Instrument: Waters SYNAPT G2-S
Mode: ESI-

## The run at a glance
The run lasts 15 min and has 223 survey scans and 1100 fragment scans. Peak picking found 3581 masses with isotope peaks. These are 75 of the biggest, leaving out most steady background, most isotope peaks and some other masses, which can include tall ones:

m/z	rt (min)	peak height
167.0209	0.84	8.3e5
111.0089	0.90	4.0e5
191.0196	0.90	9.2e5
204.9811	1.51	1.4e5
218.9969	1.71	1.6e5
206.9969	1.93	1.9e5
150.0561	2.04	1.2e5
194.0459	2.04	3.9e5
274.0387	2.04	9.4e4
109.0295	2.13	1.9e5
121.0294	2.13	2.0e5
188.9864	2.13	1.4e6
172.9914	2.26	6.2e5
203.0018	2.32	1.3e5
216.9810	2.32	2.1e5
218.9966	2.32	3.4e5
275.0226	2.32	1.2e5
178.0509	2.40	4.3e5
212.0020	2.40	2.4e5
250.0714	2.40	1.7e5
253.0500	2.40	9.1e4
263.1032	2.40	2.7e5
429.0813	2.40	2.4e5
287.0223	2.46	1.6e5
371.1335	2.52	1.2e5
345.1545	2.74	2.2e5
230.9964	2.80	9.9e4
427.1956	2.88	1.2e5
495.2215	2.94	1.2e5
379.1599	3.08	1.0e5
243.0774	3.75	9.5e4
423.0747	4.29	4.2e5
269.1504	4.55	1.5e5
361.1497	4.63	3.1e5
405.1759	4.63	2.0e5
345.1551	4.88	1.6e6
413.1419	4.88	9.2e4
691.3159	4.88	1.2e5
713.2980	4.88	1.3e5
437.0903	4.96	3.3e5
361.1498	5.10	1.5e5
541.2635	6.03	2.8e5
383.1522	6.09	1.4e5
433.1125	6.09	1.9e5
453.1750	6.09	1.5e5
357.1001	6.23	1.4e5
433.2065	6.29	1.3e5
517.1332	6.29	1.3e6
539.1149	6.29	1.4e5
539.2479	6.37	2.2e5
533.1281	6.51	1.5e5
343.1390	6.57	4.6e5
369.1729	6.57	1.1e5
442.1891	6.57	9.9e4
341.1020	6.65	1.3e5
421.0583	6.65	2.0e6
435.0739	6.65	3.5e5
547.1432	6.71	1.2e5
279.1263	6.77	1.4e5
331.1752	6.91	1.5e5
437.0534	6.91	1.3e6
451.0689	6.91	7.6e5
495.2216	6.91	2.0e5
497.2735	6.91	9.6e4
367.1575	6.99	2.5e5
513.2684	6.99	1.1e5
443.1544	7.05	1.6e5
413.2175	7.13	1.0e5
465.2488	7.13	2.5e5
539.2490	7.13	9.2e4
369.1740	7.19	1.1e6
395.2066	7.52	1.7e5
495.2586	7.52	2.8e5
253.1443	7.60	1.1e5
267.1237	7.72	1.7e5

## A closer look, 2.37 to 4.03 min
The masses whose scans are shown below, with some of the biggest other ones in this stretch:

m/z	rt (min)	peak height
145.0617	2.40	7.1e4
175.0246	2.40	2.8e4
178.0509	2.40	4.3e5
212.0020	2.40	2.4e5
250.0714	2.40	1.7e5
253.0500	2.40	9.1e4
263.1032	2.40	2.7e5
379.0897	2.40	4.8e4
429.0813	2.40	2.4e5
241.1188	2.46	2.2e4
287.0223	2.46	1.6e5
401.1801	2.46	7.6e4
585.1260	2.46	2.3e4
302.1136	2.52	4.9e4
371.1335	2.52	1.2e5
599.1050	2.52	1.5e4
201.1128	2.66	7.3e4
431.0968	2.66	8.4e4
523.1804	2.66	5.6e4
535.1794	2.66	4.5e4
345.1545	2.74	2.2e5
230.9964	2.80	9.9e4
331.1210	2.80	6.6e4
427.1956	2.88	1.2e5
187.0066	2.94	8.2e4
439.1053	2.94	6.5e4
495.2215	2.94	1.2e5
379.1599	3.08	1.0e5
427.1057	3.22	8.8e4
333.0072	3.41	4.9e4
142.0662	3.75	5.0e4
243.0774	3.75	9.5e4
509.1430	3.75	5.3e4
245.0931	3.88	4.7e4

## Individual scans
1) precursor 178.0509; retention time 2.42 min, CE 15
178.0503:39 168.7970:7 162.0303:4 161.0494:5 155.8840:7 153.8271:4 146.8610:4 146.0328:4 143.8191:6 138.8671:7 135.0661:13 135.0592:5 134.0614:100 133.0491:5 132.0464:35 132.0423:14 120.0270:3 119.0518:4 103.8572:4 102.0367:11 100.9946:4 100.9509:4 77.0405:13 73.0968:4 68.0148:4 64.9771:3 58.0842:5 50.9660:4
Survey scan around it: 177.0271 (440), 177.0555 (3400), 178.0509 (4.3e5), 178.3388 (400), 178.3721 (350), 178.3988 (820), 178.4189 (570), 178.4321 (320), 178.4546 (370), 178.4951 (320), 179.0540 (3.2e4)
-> The ion is C9H8NO3-. (p = 0.98).
Annotated peaks:
  178.0503 = C9H8NO3- (precursor)
  134.0614 = C8H8NO-
  132.0464 = C8H6NO-
  77.0405 = C6H5-

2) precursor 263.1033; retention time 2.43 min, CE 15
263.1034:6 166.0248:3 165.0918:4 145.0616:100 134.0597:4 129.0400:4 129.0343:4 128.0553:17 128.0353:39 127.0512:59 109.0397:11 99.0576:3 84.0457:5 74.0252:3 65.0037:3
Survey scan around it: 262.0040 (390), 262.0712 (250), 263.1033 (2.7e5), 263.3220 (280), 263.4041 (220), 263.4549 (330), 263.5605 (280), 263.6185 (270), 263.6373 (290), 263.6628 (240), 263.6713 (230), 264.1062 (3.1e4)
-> [M-H]- of C13H16N2O4. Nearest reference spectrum Phenylacetylglutamine, O=C(O)C(CCC(=N)O)N=C(O)Cc1ccccc1; the fit is partial, so an isomer is as likely.
Annotated peaks:
  263.1034 = C13H15N2O4- (precursor)
  145.0616 = C5H9N2O3-
  128.0353 = C5H6NO3-
  127.0512 = C5H7N2O2-
  109.0397 = C5H5N2O-
  84.0457 = C4H6NO-
  74.0252 = C2H4NO2-

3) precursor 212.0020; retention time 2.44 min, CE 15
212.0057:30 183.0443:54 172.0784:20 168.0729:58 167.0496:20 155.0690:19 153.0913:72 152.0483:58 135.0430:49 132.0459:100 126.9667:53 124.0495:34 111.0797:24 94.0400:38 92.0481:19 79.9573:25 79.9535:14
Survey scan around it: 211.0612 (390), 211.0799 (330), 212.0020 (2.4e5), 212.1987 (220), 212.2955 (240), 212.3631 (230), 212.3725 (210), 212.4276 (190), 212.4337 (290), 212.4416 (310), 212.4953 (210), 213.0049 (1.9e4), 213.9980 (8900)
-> C8H6NO4S-; most likely C8H7NO4S as [M-H]-. No structure assigned. Much of the strong signal is not assigned to this ion.

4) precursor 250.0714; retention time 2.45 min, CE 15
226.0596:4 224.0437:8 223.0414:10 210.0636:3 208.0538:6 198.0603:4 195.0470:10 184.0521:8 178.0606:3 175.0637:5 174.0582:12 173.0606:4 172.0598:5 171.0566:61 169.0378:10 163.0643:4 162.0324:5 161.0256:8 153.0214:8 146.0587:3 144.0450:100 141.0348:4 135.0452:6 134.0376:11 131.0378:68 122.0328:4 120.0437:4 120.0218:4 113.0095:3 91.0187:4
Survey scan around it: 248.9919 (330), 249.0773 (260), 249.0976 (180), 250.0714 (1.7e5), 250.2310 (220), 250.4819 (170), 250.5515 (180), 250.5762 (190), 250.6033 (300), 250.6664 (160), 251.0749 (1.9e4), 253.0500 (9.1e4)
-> Ion formula probably C12H12NO5-. (p = 0.54).
Annotated peaks:
  161.0256 = C9H5O3-
  144.0450 = C9H6NO-
  135.0452 = C8H7O2-

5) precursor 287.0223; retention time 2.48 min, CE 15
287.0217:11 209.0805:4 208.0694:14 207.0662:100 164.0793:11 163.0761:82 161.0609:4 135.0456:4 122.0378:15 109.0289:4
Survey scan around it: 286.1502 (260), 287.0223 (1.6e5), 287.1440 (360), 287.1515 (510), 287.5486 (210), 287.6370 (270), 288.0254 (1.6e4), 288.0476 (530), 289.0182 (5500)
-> C11H11O7S-; most likely C11H12O7S as [M-H]-. No structure assigned. (p = 0.84).
Annotated peaks:
  287.0217 = C11H11O7S- (precursor)
  207.0662 = C11H11O4-
  163.0761 = C10H11O2-
  161.0609 = C10H9O2-
  135.0456 = C8H7O2-
Possible structures for C11H12O7S [M-H]- (probability):
  O=C1CCC(Cc2ccc(O)c(OS(=O)(=O)O)c2)O1, p=0.06
  O=C1CCC(Cc2ccc(OS(=O)(=O)O)c(O)c2)O1, p=0.05
  other, p=0.89

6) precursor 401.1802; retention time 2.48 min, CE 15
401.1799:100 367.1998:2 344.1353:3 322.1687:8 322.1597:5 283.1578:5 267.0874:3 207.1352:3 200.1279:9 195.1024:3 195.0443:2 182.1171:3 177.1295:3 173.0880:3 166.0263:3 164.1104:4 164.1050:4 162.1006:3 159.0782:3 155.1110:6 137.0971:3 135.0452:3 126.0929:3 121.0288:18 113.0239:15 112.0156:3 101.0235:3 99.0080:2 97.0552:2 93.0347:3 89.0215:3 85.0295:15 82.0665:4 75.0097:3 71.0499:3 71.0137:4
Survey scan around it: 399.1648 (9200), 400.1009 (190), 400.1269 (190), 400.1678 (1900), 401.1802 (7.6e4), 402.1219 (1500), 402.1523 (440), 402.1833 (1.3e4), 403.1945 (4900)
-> Ion formula probably C19H29O9-. (p = 0.54).
Annotated peaks:
  401.1799 = C19H29O9- (precursor)
  283.1578 = C15H23O5-
  267.0874 = C13H15O6-
  195.1024 = C11H15O3-
  195.0443 = C13H7O2-
  177.1295 = C12H17O-
  137.0971 = C9H13O-
  135.0452 = C8H7O2-
  121.0288 = C7H5O2-
  113.0239 = C5H5O3-
  101.0235 = C4H5O3-
  99.0080 = C4H3O3-
  93.0347 = C6H5O-
  85.0295 = C4H5O2-
  75.0097 = C2H3O3-
  71.0499 = C4H7O-
  71.0137 = C3H3O2-

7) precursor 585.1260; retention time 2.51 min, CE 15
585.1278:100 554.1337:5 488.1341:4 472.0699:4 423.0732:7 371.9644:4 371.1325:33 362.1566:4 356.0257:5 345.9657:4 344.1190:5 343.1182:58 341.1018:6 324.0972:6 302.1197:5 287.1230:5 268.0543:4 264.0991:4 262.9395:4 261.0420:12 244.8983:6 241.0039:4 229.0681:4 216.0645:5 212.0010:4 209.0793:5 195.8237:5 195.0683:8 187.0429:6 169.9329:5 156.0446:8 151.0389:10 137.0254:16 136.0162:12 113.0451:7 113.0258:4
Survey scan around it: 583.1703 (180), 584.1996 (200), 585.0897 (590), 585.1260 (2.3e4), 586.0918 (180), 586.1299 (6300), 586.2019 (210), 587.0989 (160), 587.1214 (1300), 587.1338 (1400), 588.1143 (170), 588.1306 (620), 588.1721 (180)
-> Neutral losses: C6H10O5 to 423.0732. No formula scored well. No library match.

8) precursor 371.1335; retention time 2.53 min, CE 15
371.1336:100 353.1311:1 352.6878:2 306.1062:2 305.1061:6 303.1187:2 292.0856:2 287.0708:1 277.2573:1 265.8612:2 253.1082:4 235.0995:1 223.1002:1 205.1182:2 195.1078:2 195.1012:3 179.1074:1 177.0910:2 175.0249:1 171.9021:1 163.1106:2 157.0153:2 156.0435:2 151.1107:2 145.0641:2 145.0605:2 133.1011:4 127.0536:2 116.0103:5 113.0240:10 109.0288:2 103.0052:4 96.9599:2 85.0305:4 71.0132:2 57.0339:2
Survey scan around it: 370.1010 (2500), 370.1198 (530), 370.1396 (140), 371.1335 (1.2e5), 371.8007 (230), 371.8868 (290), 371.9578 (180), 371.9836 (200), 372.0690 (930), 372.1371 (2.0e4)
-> Ion formula probably C17H23O9-. (p = 0.80).
Annotated peaks:
  371.1336 = C17H23O9- (precursor)
  253.1082 = C13H17O5-
  235.0995 = C13H15O4-
  195.1012 = C11H15O3-
  179.1074 = C11H15O2-
  177.0910 = C11H13O2-
  175.0249 = C6H7O6-
  157.0153 = C6H5O5-
  133.1011 = C10H13-
  113.0240 = C5H5O3-
  109.0288 = C6H5O2-
  103.0052 = C3H3O4-
  85.0305 = C4H5O2-
  71.0132 = C3H3O2-
  57.0339 = C3H5O-
Possible structures for C17H24O9 [M-H]- (probability):
  Glycosylatelactone A, CCc1c(OC2OC(C(=O)O)C(O)C(O)C2O)cc(C(C)CC)oc1=O, p=0.10
  other, p=0.90

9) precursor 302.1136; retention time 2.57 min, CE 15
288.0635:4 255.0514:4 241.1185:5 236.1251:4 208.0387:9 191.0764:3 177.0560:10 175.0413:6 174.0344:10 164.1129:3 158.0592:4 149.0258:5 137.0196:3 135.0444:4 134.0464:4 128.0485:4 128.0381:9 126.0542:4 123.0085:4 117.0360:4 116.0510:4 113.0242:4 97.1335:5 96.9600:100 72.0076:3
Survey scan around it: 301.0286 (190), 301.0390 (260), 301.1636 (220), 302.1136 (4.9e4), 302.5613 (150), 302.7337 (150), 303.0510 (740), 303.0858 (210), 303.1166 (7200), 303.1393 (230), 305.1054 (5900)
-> The ion is C15H16N3O4-. A better scan would help confirm this. Much of the strong signal is not assigned to this ion.

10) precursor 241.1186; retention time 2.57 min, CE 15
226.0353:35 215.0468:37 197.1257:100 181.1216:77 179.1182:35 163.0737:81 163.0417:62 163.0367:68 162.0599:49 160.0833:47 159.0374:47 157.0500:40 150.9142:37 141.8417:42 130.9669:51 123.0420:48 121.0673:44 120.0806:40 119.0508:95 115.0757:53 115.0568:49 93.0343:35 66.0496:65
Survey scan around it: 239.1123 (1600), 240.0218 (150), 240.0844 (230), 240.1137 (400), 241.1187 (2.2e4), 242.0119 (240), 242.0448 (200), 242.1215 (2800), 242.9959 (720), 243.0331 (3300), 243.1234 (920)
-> The ion is C11H17N2O4-. A better scan would help confirm this.

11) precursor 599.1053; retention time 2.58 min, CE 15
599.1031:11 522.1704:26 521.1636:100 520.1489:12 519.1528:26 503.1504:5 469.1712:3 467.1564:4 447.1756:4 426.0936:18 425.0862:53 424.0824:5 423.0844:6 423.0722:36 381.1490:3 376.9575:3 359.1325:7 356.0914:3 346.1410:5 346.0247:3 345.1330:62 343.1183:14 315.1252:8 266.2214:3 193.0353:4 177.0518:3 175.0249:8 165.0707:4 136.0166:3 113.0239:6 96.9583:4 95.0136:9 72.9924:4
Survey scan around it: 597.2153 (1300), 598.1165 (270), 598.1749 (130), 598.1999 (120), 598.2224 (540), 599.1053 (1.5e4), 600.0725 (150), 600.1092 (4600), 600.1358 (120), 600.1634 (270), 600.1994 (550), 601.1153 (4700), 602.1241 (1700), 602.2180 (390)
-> Neutral losses: SO3 to 519.1528, C6H8O6 to 423.0722. No formula scored well. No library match.

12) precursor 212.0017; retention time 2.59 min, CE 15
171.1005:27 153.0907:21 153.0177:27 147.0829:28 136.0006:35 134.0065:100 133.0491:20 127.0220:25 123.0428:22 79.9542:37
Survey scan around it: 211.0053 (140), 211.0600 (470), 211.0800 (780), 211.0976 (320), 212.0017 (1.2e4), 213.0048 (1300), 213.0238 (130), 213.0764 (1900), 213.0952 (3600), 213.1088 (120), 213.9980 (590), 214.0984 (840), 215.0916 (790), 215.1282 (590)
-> Ion formula probably C8H6NO4S-. A better scan would help confirm this. Much of the strong signal is not assigned to this ion.

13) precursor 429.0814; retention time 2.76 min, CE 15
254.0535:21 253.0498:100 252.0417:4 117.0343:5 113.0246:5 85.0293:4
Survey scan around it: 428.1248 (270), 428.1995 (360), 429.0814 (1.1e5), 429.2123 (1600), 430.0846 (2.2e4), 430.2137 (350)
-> Tentative: 3,4,5-trihydroxy-6-(5-hydroxy-4-oxo-2-phenylchromen-7-yl)oxyoxane-2-carboxylic acid (C21H18O10, [M-H]-), O=C(O)C1OC(Oc2cc(O)c3c(=O)cc(-c4ccccc4)oc3c2)C(O)C(O)C1O, or a close isomer.
Annotated peaks:
  253.0498 = C15H9O4-
  113.0246 = C5H5O3-
  85.0293 = C4H5O2-

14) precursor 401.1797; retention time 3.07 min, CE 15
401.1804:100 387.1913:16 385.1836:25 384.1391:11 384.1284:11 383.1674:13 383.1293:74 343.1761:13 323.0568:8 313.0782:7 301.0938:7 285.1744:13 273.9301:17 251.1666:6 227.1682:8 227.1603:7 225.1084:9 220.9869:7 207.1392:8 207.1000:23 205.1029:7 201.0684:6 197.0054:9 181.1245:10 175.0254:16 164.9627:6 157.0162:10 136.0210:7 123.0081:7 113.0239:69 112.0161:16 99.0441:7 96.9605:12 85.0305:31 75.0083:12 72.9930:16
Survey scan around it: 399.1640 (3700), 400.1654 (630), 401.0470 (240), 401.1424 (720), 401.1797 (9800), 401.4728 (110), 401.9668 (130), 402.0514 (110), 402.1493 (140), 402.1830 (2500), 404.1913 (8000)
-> Ion formula probably C19H29O9-. A better scan would help confirm this.

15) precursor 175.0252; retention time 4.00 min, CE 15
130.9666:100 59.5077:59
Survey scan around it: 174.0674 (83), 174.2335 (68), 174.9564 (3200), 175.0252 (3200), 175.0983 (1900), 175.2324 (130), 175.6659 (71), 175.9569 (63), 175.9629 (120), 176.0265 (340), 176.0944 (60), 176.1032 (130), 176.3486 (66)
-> Ion formula probably C6H7O6-. A better scan would help confirm this. Much of the strong signal is not assigned to this ion. The spectrum may be mixed.

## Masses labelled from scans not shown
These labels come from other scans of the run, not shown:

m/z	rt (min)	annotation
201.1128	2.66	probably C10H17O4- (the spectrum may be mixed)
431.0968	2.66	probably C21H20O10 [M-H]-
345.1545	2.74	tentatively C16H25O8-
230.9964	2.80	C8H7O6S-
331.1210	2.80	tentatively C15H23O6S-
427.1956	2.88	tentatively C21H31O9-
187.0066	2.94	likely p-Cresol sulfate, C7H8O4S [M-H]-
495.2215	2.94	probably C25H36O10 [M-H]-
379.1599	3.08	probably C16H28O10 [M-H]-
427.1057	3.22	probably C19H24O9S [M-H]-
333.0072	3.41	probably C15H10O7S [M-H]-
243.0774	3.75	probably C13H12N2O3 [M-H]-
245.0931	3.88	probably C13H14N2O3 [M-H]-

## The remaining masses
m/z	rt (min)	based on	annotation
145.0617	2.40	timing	probably an in-source fragment of the molecule that gives 263.1032 (tentatively Phenylacetylglutamine or an isomer)
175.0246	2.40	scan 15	tentatively C6H7O6- (the spectrum may be mixed)
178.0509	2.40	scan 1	C9H8NO3-
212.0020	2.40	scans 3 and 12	probably C8H7NO4S [M-H]- (the spectrum may be mixed)
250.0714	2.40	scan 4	tentatively C12H12NO5-
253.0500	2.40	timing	probably an in-source fragment of the molecule that gives 429.0813 (C21H18O10)
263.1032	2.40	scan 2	tentatively Phenylacetylglutamine or an isomer, C13H16N2O4 [M-H]-
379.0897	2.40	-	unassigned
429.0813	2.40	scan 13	tentatively 3,4,5-trihydroxy-6-(5-hydroxy-4-oxo-2-phenylchromen-7-yl)oxyoxane-2-carboxylic acid or an isomer, C21H18O10 [M-H]-
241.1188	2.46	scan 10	probably C11H17N2O4-
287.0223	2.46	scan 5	probably C11H12O7S [M-H]-
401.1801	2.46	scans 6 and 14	tentatively C19H29O9-
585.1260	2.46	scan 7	unassigned
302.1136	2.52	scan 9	probably C15H16N3O4- (the spectrum may be mixed)
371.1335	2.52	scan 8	tentatively C17H23O9-
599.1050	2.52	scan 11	unassigned
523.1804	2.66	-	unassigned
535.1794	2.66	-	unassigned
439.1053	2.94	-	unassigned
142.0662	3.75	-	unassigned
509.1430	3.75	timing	probably [2M+Na-2H]- of the molecule that gives 243.0774 (C13H12N2O3)

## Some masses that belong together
- At 2.40 min, 2 masses probably come from one molecule, tentatively Phenylacetylglutamine or an isomer (C13H16N2O4): 263.1032 [M-H]- and 145.0617 fragment.
- At 2.40 min, 2 masses probably come from one molecule, tentatively 3,4,5-trihydroxy-6-(5-hydroxy-4-oxo-2-phenylchromen-7-yl)oxyoxane-2-carboxylic acid or an isomer (C21H18O10): 429.0813 [M-H]- and 253.0500 fragment.
- At 3.75 min, 2 masses probably come from one molecule, C13H12N2O3: 243.0774 [M-H]- and 509.1430 [2M+Na-2H]-.